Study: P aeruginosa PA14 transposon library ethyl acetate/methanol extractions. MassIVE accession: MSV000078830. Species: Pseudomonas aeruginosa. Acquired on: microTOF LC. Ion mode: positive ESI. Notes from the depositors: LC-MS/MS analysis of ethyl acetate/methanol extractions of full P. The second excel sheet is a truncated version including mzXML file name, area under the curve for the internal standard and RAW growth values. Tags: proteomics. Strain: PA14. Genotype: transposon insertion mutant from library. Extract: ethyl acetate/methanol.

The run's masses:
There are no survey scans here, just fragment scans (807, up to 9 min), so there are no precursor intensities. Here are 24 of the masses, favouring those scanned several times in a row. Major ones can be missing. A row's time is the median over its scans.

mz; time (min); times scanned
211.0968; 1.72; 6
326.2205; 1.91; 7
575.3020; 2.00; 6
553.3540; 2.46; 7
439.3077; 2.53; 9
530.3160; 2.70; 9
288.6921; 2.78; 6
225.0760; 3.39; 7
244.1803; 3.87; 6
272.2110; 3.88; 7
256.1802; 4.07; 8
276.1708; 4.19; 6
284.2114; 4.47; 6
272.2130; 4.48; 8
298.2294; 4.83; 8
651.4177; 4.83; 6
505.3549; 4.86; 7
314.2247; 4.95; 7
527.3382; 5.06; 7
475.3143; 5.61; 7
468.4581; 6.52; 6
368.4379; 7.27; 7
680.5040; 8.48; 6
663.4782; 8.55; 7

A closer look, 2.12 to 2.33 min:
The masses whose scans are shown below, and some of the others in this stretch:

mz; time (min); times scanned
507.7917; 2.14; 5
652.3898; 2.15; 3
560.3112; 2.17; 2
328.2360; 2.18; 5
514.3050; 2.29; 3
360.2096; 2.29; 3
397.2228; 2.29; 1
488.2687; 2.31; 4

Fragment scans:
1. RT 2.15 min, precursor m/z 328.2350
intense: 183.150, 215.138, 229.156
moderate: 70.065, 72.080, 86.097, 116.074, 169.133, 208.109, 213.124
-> Best ion formula, uncertain: C14H34NO7+. The call may need more than this one scan. Some main peaks are unassigned, so the spectrum may be mixed.

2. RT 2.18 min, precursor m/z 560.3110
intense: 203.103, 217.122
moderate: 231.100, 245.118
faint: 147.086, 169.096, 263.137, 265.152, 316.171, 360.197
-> Best ion formula, uncertain: C23H42N7O9+. Another ion of the same compound would help confirm this.
Peak assignments: 169.096: C8H13N2O2+

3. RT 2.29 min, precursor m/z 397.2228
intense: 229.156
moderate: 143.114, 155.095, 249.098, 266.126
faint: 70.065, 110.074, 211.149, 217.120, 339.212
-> Best ion formula, uncertain: C21H33O7+.
Peak assignments: 211.149: C16H19+ | 217.120: C14H17O2+ loss of C7H16O5 | 229.156: C16H21O+ loss of C5H12O6 | 249.098: C10H17O7+ loss of C11H16

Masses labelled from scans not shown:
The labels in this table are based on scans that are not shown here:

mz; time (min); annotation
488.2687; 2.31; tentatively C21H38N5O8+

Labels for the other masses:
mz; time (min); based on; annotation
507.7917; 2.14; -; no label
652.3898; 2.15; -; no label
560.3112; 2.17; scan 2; tentatively C23H42N7O9+
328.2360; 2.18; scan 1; tentatively C14H34NO7+ (the spectrum may be mixed)
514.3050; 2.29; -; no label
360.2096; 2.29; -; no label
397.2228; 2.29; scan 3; tentatively C21H33O7+